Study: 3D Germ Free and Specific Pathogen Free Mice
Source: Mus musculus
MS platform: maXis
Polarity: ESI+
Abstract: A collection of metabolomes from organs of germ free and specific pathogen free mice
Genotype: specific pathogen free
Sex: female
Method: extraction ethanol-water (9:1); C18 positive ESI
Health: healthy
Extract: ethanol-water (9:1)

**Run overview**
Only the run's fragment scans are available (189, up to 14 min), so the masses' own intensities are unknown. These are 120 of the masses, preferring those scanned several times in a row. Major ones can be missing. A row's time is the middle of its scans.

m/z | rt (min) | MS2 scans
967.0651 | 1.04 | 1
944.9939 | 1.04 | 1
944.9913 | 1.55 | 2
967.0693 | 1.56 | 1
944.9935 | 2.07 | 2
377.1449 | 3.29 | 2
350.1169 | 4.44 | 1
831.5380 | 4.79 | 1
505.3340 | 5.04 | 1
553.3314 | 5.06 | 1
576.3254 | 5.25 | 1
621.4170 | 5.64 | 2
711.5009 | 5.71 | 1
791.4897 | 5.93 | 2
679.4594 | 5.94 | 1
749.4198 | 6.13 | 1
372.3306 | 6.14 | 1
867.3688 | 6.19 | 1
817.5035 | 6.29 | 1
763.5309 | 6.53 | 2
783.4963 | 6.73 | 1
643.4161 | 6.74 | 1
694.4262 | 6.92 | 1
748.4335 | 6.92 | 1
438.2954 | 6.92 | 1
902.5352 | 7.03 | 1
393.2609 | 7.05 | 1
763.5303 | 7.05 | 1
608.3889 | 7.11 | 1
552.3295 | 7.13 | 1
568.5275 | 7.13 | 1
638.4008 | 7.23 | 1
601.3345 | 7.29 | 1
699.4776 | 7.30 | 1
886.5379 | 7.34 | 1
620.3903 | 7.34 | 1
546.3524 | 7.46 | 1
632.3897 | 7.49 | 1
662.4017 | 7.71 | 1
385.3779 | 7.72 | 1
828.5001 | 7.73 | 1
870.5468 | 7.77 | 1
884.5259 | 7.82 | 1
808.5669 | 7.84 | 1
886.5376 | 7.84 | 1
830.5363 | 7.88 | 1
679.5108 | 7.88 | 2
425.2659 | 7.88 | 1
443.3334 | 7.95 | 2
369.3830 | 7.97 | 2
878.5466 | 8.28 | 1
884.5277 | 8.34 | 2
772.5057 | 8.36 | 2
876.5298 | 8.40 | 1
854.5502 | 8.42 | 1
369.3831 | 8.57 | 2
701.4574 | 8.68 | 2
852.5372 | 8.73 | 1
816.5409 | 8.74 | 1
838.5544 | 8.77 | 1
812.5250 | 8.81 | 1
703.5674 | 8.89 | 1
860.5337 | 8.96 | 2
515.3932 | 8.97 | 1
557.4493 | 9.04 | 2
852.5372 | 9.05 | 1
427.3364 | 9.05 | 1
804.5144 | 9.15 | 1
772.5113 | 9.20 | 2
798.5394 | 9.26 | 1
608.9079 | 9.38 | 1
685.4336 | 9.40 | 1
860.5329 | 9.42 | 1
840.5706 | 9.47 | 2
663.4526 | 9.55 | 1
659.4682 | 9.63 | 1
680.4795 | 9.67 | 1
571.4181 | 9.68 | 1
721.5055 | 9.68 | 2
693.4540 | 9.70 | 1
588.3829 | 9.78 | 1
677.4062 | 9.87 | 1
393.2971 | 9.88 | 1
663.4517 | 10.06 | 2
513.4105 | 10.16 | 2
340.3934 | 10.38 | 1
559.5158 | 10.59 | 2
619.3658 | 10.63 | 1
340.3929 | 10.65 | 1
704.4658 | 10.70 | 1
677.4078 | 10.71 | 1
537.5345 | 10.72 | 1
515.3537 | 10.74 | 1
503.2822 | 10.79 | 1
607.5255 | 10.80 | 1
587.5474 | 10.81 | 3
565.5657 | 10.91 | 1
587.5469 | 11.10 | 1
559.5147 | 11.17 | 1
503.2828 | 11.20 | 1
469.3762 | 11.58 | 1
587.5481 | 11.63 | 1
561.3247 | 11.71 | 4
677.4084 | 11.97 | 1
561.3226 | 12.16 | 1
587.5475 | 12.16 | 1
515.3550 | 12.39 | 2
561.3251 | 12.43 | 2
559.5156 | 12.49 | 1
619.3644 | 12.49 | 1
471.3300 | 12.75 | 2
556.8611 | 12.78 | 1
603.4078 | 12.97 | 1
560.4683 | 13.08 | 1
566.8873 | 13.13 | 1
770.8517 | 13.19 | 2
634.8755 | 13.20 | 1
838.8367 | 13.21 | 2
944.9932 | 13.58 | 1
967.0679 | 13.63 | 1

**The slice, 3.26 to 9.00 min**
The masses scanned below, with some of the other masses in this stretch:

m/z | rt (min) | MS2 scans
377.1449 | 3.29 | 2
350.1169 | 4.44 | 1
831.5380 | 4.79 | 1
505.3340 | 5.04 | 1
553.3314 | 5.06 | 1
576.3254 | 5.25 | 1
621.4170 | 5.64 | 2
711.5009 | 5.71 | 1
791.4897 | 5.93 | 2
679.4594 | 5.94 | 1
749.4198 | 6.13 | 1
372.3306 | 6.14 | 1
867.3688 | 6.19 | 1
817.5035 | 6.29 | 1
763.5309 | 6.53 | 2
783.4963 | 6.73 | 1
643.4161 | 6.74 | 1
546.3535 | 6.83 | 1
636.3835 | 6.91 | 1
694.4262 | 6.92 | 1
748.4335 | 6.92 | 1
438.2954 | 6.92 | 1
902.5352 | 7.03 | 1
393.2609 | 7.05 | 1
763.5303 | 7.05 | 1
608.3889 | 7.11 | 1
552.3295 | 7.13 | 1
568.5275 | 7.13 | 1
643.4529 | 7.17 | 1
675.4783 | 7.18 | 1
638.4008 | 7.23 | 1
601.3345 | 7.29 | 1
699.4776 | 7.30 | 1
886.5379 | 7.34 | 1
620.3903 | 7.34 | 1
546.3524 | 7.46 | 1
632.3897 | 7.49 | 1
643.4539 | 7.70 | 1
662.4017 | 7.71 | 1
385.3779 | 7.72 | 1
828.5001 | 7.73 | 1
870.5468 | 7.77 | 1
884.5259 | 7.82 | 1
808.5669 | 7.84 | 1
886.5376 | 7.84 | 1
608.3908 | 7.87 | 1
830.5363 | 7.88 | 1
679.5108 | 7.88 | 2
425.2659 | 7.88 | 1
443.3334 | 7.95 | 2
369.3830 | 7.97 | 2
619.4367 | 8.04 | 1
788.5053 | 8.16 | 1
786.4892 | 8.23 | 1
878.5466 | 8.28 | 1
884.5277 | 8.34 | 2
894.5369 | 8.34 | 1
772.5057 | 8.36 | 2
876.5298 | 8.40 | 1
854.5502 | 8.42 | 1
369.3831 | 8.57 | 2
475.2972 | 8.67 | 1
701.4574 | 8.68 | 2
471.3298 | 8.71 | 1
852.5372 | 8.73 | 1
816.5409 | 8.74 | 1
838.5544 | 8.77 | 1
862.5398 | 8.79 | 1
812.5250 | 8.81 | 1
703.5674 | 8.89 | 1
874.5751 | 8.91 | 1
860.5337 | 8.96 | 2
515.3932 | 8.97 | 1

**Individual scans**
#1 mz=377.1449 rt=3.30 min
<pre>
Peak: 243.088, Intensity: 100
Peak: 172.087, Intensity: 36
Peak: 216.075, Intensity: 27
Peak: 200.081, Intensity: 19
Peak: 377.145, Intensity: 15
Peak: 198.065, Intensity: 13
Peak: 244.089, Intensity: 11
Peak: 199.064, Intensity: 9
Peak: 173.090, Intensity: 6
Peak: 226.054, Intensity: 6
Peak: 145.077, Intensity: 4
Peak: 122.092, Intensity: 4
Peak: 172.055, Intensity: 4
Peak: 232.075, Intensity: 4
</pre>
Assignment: Level 3: C17H20N4O6 | [M+H]+ | Riboflavin or isomer | C(C(O)C(O)C(O)CO)n1c2nc(=O)[nH]c(=O)c-2nc2cc(C)c(C)cc21. Compound class: Pteridines and derivatives.
Peak assignments:
- 145.077 C9H9N2+
- 172.087 C10H10N3+
- 200.081 C11H10N3O+
- 216.075 C8H12N2O5+•
- 377.145 C17H21N4O6+ precursor

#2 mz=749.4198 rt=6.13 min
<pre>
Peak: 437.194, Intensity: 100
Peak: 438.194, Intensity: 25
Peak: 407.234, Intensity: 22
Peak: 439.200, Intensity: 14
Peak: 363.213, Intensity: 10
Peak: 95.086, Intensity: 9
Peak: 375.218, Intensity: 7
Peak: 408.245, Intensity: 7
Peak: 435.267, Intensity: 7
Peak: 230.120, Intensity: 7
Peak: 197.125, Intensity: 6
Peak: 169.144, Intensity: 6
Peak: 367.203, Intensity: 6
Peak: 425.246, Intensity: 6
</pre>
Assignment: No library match. Formula: undetermined. Small ions: 169.144 C8H17N4+, 95.086 C7H11+.

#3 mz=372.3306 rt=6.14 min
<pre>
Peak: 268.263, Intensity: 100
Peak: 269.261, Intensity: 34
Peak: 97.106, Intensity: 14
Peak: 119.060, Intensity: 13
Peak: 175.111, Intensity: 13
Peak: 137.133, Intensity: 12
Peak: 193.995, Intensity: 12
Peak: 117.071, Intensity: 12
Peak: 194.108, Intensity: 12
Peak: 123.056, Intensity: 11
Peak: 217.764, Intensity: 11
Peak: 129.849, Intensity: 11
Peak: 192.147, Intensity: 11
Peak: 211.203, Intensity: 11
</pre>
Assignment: Ion formula probably C21H43N2O3+. The selected precursor is its M+1 isotope peak.

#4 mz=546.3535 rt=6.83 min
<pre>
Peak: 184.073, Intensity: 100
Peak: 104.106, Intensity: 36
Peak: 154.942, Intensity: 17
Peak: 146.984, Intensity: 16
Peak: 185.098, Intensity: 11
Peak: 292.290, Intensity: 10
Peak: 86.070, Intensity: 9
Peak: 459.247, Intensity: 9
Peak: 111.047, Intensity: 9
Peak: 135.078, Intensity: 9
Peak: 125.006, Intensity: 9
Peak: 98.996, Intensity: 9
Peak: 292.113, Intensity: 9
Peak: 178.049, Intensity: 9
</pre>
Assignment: Ion formula probably C28H53NO7P+. Class: Glycerophospholipids.
Peak assignments:
- 104.106 C5H14NO+
- 146.984 C4H4O4P+

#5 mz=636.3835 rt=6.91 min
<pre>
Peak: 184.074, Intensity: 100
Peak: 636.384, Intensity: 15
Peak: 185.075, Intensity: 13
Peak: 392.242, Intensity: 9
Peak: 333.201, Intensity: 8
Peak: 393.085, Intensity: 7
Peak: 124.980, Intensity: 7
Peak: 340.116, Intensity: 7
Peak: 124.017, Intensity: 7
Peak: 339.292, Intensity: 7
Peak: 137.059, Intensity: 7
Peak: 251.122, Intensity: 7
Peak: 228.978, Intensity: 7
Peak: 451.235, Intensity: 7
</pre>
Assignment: Ion formula probably C31H59NO10P+. This scan alone may not settle the call.

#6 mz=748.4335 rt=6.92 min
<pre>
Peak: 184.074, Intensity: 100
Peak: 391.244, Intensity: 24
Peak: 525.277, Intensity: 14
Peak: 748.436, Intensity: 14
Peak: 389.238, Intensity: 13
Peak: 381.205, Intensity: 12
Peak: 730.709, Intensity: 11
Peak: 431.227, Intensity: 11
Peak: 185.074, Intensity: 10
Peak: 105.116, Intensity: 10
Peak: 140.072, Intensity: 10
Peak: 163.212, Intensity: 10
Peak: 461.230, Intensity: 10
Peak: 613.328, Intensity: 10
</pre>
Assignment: Ion C41H56F2N7O4+; neutral C41H55F2N7O4, RDBE 17; structure open.
Peak assignments:
- 140.072 C4H11FNO3+
- 748.436 C41H56F2N7O4+ precursor

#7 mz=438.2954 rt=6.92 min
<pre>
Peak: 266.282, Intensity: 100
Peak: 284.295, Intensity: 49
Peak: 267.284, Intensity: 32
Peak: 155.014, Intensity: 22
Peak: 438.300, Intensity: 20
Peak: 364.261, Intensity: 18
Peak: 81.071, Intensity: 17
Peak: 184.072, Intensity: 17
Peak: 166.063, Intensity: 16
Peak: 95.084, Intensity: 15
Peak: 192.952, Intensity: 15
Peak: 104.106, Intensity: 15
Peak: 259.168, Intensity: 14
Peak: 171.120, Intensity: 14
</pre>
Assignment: Ion formula probably C21H45NO6P+.

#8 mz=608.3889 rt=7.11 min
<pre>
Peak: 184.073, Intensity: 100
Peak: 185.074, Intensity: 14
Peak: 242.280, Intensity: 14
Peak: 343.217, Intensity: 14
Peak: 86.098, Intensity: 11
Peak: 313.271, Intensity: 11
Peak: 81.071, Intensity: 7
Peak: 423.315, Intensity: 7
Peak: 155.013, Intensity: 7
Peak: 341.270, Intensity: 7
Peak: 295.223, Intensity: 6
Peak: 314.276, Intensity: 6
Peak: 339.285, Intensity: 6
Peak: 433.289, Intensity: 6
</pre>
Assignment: A weak lead: PC 22:1;O, C30H58NO9P, [M+H]+. This scan alone may not settle the call.
Peak assignments:
- 341.270 C20H37O4+

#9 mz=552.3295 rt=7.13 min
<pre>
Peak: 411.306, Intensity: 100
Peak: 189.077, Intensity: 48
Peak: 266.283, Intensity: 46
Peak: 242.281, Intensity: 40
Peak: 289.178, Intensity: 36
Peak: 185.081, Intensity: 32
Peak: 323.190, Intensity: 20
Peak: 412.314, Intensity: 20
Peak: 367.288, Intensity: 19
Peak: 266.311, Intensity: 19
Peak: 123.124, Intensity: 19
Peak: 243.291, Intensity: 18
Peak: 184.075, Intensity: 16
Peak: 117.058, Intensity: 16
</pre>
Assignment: Ion formula probably C26H51NO9P+. This scan alone may not settle the call.

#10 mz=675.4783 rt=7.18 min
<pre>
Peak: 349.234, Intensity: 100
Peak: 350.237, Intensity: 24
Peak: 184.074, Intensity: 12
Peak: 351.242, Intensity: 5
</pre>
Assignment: Ion formula probably C38H68NaO8+.
Peak assignments:
- 349.234 C19H34NaO4+

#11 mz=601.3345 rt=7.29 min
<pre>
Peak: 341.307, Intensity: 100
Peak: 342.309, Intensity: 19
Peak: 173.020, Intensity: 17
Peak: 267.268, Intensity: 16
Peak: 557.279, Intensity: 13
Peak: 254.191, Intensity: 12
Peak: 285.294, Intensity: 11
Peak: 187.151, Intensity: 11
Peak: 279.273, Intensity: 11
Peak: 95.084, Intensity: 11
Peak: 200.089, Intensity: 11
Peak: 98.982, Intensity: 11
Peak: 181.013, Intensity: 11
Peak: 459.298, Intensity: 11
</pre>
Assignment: A weak lead: LPI 18:0, C27H53O12P, [M+H]+. This scan alone may not settle the call.
Peak assignments:
- 173.020 C3H10O6P+
- 181.013 C8H5O5+
- 267.268 C18H35O+
- 341.307 C21H41O3+
- 459.298 C24H43O8+

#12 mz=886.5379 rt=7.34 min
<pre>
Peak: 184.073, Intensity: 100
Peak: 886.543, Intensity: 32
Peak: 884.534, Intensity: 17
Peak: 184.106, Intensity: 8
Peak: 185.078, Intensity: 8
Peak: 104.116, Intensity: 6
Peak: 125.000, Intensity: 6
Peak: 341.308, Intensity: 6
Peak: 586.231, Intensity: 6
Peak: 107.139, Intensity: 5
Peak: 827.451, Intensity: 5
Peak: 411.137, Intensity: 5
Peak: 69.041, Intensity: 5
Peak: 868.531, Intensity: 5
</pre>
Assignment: Ion formula probably C46H81NO13P+. This scan alone may not settle the call.
Chance of each structure for C46H80NO13P [M+H]+:
- CCCCCC(O)C=CC1OC(O)CC(O)C1CC=CCCCC(=O)OC(COC(=O)CCCCCCCCc1oc(CCC)c(C)c1C)COP(=O)([O-])OCC[N+](C)(C)C: 0.06
- CCCCCC(O)C=CC1OC(O)CC(O)C1CC=CCCCC(=O)OCC(COP(=O)([O-])OCC[N+](C)(C)C)OC(=O)CCCCCCCCc1oc(CCC)c(C)c1C: 0.06
- CCCCCC(O)C=CC1C(O)CC(O)C1CC(=O)CCCCC(=O)OCC(COP(=O)([O-])OCC[N+](C)(C)C)OC(=O)CCCCCCCCc1oc(CCC)c(C)c1C: 0.03
- something else: 0.85
Peak assignments:
- 125.000 C2H6O4P+
- 868.531 C46H79NO12P+
- 886.543 C46H81NO13P+ precursor

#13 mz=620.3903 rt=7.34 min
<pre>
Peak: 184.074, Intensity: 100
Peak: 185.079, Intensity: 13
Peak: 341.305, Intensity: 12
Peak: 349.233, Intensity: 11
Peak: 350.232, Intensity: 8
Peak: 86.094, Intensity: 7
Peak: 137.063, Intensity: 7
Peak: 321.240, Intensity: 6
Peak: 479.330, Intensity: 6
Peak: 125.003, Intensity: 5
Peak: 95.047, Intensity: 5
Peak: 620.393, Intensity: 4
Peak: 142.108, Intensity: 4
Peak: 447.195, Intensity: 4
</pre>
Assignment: Ion formula probably C31H59NO9P+.
Peak assignments:
- 341.305 C21H41O3+
- 350.232 C20H32NO4+
- 479.330 C28H48O4P+
- 620.393 C31H59NO9P+ precursor

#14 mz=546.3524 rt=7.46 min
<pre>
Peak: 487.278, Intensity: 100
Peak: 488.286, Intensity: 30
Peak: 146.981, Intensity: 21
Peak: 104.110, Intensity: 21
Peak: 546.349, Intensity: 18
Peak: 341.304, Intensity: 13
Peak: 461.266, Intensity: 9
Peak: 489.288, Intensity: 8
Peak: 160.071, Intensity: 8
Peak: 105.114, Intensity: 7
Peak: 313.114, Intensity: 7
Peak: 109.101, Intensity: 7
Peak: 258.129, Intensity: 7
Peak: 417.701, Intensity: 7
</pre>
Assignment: A weak lead: LPC 18:0, C26H54NO7P, [M+Na]+.
Peak assignments:
- 109.101 C8H13+
- 146.981 C2H5NaO4P+
- 341.304 C21H41O3+
- 461.266 C21H43NaO7P+
- 487.278 C23H45NaO7P+
- 546.349 C26H54NNaO7P+ precursor

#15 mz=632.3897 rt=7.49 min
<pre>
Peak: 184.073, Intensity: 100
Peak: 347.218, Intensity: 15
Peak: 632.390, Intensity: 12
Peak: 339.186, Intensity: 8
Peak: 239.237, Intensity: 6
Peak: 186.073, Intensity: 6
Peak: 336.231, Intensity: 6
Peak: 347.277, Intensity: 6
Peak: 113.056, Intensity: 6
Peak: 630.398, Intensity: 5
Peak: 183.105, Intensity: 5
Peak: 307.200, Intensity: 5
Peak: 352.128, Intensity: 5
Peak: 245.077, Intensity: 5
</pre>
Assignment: Ion formula probably C32H59NO9P+. This scan alone may not settle the call.
Peak assignments:
- 239.237 C16H31O+
- 632.390 C32H59NO9P+ precursor

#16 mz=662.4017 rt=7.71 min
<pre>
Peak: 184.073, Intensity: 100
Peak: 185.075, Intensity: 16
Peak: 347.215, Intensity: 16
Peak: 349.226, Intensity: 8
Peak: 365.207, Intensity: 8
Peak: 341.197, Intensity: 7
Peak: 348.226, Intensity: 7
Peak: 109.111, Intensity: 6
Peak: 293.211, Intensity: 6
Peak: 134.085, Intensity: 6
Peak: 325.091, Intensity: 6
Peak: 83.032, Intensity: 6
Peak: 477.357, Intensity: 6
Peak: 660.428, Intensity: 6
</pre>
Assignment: A weak lead: PS 27:2, C33H60NO10P, [M+H]+.
Peak assignments:
- 293.211 C18H29O3+
- 341.197 C18H29O6+
- 365.207 C17H34O6P+
- 477.357 C29H49O5+

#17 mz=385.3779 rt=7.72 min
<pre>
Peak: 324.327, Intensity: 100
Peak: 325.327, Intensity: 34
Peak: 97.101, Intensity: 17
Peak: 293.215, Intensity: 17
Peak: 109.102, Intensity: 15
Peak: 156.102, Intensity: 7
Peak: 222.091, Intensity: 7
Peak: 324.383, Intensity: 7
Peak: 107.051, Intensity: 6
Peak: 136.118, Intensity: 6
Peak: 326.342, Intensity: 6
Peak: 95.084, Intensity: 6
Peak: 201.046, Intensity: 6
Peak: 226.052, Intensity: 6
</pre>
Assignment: Ion formula probably C23H49N2O2+.
Chance of each structure for C23H48N2O2 [M+H]+:
- N,N-dimethyl-3-(octadecanoylamino)propan-1-amine oxide, CCCCCCCCCCCCCCCCCC(=O)NCCC[N+](C)(C)[O-]: 0.14
- something else: 0.86
Peak assignments:
- 97.101 C7H13+
- 156.102 C8H14NO2+
- 324.327 C21H42NO+
- 326.342 C21H44NO+

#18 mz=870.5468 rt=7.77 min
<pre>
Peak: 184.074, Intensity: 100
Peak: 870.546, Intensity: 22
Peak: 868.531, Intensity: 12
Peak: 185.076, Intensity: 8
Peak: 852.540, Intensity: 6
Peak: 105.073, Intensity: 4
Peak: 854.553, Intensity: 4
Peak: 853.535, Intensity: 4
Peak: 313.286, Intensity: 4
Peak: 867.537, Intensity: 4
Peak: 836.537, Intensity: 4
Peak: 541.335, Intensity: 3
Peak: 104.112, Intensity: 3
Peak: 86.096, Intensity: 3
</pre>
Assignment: Ion C46H81NO12P+, likely [M+H]+ of C46H80NO12P; structure open. Class: Glycerophospholipids.
Peak assignments:
- 852.540 C46H79NO11P+
- 870.546 C46H81NO12P+ precursor

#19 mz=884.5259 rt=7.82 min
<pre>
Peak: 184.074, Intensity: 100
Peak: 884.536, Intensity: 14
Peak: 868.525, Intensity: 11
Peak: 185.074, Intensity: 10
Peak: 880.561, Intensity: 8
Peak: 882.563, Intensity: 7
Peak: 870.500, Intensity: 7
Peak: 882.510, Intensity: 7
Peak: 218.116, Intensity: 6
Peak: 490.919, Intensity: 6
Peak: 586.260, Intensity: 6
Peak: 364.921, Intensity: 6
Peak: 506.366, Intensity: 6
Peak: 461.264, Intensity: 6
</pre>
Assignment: Ion formula probably C46H79NO13P+. This scan alone may not settle the call.
Peak assignments:
- 461.264 C23H42O7P+
- 586.260 C24H45NO13P+
- 884.536 C46H79NO13P+ precursor

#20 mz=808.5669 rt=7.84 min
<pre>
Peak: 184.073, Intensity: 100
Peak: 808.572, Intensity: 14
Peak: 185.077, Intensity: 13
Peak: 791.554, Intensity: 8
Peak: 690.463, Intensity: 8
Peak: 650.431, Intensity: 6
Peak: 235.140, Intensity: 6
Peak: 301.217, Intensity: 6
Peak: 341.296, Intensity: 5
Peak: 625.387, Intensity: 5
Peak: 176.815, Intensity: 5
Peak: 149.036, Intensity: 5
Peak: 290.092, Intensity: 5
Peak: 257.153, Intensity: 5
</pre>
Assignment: Ion C42H83NO11P+, likely [M+H]+ of C42H82NO11P; structure open. Class: Glycerophospholipids.
Chance of each structure:
- CCCCCCCCCCCCCCCC(=O)OCC(COP(=O)([O-])OCC[N+](C)(C)C)OC(=O)CCCCCCCC1OOC(CCCCCCCC)O1 as [M+H]+: 0.38
- CCCCCCCCCCCCCCCC(=O)OCC(COP(=O)(O)OCC[N+](C)(C)C)OC(=O)CCCCCCCC1OOOC1CCCCCCCC as [M]+: 0.07
- something else: 0.55
Peak assignments:
- 149.036 C5H10O3P+
- 257.153 C17H21O2+
- 301.217 C20H29O2+
- 808.572 C42H83NO11P+ precursor

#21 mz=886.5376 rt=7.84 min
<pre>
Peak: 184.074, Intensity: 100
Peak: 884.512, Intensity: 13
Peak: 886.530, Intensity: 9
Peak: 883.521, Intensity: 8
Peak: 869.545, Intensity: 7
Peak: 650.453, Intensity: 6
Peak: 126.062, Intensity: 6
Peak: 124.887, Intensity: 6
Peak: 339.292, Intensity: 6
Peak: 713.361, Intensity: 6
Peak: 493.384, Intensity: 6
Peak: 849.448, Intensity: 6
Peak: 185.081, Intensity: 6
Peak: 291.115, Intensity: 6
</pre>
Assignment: Ion formula probably C46H81NO13P+. This scan alone may not settle the call.
Chance of each structure for C46H80NO13P [M+H]+:
- CCCCCC(O)C=CC1C(O)CC(O)C1CC(=O)CCCCC(=O)OCC(COP(=O)([O-])OCC[N+](C)(C)C)OC(=O)CCCCCCCCc1oc(CCC)c(C)c1C: 0.04
- CCCCCC(O)C=CC1OC(O)CC(O)C1CC=CCCCC(=O)OC(COC(=O)CCCCCCCCc1oc(CCC)c(C)c1C)COP(=O)([O-])OCC[N+](C)(C)C: 0.04
- CCCCCC(O)C=CC1C(O)CC(O)C1CC(=O)CCCCC(=O)OC(COC(=O)CCCCCCCCc1oc(CCC)c(C)c1C)COP(=O)([O-])OCC[N+](C)(C)C: 0.03
- something else: 0.89
Peak assignments:
- 185.081 C9H13O4+
- 650.453 C37H65NO6P+

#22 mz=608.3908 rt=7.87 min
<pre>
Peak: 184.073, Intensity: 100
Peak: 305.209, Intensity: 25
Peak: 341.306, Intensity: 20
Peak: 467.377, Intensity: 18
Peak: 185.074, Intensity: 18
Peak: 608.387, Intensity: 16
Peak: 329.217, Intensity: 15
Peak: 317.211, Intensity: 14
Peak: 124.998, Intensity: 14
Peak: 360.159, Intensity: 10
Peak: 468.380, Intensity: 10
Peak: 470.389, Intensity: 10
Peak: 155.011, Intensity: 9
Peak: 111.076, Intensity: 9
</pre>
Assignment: Ion formula probably C30H59NO9P+. Class: Glycerophospholipids.
Peak assignments:
- 155.011 C3H8O5P+
- 317.211 C20H29O3+
- 341.306 C21H41O3+
- 468.380 C24H55NO5P+
- 608.387 C30H59NO9P+ precursor

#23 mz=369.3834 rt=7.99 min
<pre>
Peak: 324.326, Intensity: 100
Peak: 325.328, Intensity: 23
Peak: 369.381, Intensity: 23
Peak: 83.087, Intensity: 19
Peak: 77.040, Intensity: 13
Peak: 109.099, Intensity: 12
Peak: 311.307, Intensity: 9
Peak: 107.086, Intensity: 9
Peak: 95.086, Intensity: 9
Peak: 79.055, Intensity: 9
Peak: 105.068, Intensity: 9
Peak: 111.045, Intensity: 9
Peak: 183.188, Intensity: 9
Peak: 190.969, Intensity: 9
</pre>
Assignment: Ion C23H49N2O+, likely [M+H]+ of C23H48N2O; structure open.
Chance of each structure for C23H48N2O [M+H]+:
- Stearamidopropyl dimethylamine, CCCCCCCCCCCCCCCCCC(=O)NCCCN(C)C: 0.46
- N-[3-(dimethylamino)propyl]-16-methylheptadecanamide, CC(C)CCCCCCCCCCCCCCC(=O)NCCCN(C)C: 0.13
- N-[1-(dimethylamino)propan-2-yl]octadecanamide, CCCCCCCCCCCCCCCCCC(=O)NC(C)CN(C)C: 0.04
- something else: 0.37
Peak assignments:
- 79.055 C6H7+
- 95.086 C7H11+
- 107.086 C8H11+
- 311.307 C19H39N2O+
- 324.326 C21H42NO+
- 369.381 C23H49N2O+ precursor

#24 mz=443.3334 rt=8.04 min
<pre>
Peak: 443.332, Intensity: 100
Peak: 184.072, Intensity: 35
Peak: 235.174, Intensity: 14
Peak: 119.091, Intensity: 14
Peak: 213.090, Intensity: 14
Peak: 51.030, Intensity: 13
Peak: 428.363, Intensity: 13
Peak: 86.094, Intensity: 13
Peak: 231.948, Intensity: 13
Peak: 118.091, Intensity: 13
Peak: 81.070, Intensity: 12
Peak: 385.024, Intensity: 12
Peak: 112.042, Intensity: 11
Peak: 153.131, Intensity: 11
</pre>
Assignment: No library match. Formula: undetermined. Small ions: 81.070 C6H9+.

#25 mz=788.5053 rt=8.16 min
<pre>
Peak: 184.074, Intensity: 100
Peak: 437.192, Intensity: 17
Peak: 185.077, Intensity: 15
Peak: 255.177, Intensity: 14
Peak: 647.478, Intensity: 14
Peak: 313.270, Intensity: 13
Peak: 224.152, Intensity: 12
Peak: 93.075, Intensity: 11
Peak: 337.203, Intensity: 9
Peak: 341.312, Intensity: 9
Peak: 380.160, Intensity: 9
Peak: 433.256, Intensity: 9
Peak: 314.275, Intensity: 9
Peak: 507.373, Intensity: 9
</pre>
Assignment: Ion formula probably C41H75NO11P+.
Peak assignments:
- 337.203 C19H29O5+
- 437.192 C19H34O9P+
- 647.478 C39H68O5P+

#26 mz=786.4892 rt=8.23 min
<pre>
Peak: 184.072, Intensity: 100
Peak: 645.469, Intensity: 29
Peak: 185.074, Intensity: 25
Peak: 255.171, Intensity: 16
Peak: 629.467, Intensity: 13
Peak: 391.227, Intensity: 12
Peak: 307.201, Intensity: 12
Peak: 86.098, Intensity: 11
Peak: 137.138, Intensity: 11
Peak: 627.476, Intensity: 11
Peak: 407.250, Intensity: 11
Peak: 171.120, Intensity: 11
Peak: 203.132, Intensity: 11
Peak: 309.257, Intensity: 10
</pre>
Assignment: Ion formula probably C41H73NO11P+.
Peak assignments:
- 255.171 C11H28O4P+
- 391.227 C26H31O3+
- 627.476 C36H68O6P+
- 629.467 C39H66O4P+

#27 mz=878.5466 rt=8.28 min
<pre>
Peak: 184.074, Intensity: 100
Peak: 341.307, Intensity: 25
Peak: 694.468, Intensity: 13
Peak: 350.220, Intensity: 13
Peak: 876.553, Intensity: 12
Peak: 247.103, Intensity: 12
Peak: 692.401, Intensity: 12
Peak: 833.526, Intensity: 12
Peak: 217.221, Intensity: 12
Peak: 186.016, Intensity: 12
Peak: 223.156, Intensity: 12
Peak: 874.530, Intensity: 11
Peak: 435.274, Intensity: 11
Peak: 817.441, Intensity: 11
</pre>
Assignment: Ion formula probably C46H82NNaO11P+. This ion alone may not settle the call.
Peak assignments:
- 223.156 C13H21NO2+•
- 341.307 C21H41O3+
- 833.526 C45H79NaO10P+

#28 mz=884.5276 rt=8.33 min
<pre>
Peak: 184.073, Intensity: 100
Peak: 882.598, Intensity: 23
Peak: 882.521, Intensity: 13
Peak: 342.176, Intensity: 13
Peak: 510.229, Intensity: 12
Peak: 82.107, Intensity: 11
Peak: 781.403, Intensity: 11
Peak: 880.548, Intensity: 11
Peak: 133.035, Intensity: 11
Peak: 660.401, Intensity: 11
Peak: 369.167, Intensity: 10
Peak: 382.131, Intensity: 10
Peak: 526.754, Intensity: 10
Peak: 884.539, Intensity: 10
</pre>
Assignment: Ion formula probably C46H79NO13P+.
Peak assignments:
- 342.176 C13H28NO9+
- 369.167 C15H30O8P+
- 382.131 C22H23O4P+•
- 510.229 C18H41NO13P+
- 660.401 C37H59NO7P+

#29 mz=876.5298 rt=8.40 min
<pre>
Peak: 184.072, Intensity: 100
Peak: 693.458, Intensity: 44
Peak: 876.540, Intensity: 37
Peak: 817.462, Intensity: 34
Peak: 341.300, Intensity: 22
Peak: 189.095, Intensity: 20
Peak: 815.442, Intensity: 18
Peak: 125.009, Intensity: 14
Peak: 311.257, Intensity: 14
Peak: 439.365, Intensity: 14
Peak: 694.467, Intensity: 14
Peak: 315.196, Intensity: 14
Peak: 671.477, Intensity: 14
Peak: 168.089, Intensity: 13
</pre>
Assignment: Ion formula probably C46H80NNaO11P+. This ion alone may not settle the call.
Peak assignments:
- 315.196 C20H27O3+
- 817.462 C43H71NaO11P+
- 876.540 C46H80NNaO11P+ precursor

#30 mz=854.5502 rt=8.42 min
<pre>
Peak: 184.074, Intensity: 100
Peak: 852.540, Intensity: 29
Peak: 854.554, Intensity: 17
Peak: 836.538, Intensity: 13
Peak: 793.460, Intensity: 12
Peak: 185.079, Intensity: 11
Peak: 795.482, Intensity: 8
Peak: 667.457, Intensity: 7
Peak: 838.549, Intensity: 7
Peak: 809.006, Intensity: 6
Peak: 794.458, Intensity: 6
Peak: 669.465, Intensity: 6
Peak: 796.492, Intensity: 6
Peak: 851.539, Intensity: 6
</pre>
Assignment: Ion formula probably C46H81NO11P+.
Peak assignments:
- 795.482 C43H72O11P+
- 836.538 C46H79NO10P+
- 854.554 C46H81NO11P+ precursor

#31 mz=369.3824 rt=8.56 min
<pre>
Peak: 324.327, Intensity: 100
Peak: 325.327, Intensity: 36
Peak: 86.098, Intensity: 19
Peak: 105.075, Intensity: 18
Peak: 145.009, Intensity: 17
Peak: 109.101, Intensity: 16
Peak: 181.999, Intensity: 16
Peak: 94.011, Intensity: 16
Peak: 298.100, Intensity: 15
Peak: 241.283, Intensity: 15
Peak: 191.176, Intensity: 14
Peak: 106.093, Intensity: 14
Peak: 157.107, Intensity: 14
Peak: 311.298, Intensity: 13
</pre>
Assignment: Ion formula probably C23H49N2O+.

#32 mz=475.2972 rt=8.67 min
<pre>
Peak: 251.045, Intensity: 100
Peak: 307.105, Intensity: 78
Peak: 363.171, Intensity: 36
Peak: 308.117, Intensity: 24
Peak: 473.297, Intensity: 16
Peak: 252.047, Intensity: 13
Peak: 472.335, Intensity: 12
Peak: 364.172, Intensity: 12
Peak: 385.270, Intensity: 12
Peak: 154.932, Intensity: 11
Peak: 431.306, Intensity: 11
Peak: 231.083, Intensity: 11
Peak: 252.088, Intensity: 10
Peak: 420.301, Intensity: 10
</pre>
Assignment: Composition C28H44O4P+; not identified further. This scan alone may not settle the call.

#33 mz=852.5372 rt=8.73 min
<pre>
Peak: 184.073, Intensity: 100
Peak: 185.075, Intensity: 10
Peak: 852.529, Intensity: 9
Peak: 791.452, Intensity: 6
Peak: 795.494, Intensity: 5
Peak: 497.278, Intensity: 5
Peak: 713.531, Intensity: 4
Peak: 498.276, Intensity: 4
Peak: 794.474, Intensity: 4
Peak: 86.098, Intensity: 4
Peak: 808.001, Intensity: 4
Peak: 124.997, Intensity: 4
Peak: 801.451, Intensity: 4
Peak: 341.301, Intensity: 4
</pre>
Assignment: Ion C46H79NO11P+, likely [M+H]+ of C46H78NO11P; structure open. Class: Glycerophospholipids.
Chance of each structure for C46H78NO11P [M+H]+:
- CCC=CCC=CCC=CCCCCCCCC(=O)OCC(COP(=O)([O-])OCC[N+](C)(C)C)OC(=O)CCCC=CCC1C(=O)CC(O)C1C=CC(O)CCCCC: 0.04
- CCC=CCC=CCC=CCCCCCCCC(=O)OC(COC(=O)CCCC=CCC1C(=O)CC(O)C1C=CC(O)CCCCC)COP(=O)([O-])OCC[N+](C)(C)C: 0.03
- CCC=CCC=CCC=CCCCCCCCC(=O)OCC(COP(=O)([O-])OCC[N+](C)(C)C)OC(=O)CCCC=CCC1C(O)CC(=O)C1C=CC(O)CCCCC: 0.03
- something else: 0.90

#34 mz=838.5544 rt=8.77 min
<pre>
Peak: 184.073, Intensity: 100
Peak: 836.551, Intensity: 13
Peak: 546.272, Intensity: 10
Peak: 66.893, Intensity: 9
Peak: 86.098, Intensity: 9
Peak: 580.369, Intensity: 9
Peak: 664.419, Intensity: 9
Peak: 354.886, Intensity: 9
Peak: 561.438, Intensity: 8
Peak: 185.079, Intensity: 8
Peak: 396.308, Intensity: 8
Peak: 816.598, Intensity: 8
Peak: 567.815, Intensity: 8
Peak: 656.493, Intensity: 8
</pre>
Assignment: Ion formula probably C46H81NO10P+.
Peak assignments:
- 664.419 C33H63NO10P+

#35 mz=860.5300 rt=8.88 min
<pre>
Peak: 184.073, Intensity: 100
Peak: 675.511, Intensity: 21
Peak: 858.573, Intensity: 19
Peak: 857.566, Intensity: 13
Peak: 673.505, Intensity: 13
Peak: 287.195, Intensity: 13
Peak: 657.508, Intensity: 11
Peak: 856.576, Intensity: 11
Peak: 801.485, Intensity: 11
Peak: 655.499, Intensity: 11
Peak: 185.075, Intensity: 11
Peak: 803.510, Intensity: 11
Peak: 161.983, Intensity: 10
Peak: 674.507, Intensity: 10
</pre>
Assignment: Ion formula probably C44H79NO13P+. This scan alone may not settle the call.
Peak assignments:
- 675.511 C41H72O5P+
- 803.510 C42H76O12P+

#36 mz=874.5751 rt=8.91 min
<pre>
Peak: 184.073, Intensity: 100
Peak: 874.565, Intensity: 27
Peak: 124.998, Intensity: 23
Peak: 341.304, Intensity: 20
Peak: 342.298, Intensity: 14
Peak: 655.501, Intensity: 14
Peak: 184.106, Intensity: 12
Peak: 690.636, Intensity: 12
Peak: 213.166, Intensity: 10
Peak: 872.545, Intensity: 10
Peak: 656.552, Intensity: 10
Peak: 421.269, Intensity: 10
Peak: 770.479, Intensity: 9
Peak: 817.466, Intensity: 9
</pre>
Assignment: Ion formula probably C46H85NO12P+. This scan alone may not settle the call.
Peak assignments:
- 341.304 C21H41O3+
- 421.269 C21H42O6P+
- 690.636 C44H84NO4+

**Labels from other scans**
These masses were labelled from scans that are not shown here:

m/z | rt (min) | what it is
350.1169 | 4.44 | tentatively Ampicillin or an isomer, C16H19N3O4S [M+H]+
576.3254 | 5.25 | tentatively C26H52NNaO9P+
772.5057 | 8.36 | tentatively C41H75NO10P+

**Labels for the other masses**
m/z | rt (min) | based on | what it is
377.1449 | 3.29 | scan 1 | tentatively Riboflavin or an isomer, C17H20N4O6 [M+H]+
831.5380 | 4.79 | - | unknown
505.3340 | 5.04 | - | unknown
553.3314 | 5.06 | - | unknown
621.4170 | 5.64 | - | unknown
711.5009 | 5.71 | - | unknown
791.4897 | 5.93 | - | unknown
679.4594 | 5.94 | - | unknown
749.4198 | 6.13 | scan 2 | unknown
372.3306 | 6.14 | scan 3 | perhaps an isotope peak of C21H43N2O3+
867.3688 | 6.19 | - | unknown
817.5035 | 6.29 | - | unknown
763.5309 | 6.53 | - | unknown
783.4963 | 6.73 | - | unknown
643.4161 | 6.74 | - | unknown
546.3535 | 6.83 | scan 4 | tentatively C28H53NO7P+
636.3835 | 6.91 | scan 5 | tentatively C31H59NO10P+
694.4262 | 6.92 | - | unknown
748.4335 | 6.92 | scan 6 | C41H56F2N7O4+
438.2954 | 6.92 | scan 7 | tentatively C21H45NO6P+
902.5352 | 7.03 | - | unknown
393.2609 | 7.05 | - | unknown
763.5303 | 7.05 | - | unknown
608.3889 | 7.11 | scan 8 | tentatively PC 22:1;O, C30H58NO9P [M+H]+
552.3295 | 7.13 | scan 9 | tentatively C26H51NO9P+
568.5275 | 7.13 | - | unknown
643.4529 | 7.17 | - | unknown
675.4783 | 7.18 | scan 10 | tentatively C38H68NaO8+
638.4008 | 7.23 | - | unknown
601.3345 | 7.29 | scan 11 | tentatively LPI 18:0, C27H53O12P [M+H]+
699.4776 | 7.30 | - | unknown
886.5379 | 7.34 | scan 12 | tentatively C46H81NO13P+
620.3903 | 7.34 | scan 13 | tentatively C31H59NO9P+
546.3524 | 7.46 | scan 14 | tentatively LPC 18:0, C26H54NO7P [M+Na]+
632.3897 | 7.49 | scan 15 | tentatively C32H59NO9P+
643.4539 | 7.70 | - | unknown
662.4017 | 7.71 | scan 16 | tentatively PS 27:2, C33H60NO10P [M+H]+
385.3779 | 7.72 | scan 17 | tentatively C23H49N2O2+
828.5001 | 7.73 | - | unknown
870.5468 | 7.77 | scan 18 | probably C46H80NO12P [M+H]+
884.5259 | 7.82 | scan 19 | tentatively C46H79NO13P+
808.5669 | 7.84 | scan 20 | probably C42H82NO11P [M+H]+
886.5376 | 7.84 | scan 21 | tentatively C46H81NO13P+
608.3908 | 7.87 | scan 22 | tentatively C30H59NO9P+
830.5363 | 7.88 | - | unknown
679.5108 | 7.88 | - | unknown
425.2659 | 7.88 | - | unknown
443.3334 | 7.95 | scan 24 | unknown
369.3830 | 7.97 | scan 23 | probably C23H48N2O [M+H]+
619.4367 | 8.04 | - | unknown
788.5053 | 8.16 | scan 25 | tentatively C41H75NO11P+
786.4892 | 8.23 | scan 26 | tentatively C41H73NO11P+
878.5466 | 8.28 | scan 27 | tentatively C46H82NNaO11P+
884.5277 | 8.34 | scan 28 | tentatively C46H79NO13P+
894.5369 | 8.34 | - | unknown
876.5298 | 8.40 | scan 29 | tentatively C46H80NNaO11P+
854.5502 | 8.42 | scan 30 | tentatively C46H81NO11P+
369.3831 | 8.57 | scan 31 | tentatively C23H49N2O+
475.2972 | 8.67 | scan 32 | probably C28H44O4P+
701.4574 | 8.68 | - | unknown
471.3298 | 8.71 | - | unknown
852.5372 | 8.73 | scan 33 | probably C46H78NO11P [M+H]+
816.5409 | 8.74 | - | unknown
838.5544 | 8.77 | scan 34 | tentatively C46H81NO10P+
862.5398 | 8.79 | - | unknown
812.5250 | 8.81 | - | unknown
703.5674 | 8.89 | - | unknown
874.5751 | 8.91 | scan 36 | tentatively C46H85NO12P+
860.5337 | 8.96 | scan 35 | tentatively C44H79NO13P+
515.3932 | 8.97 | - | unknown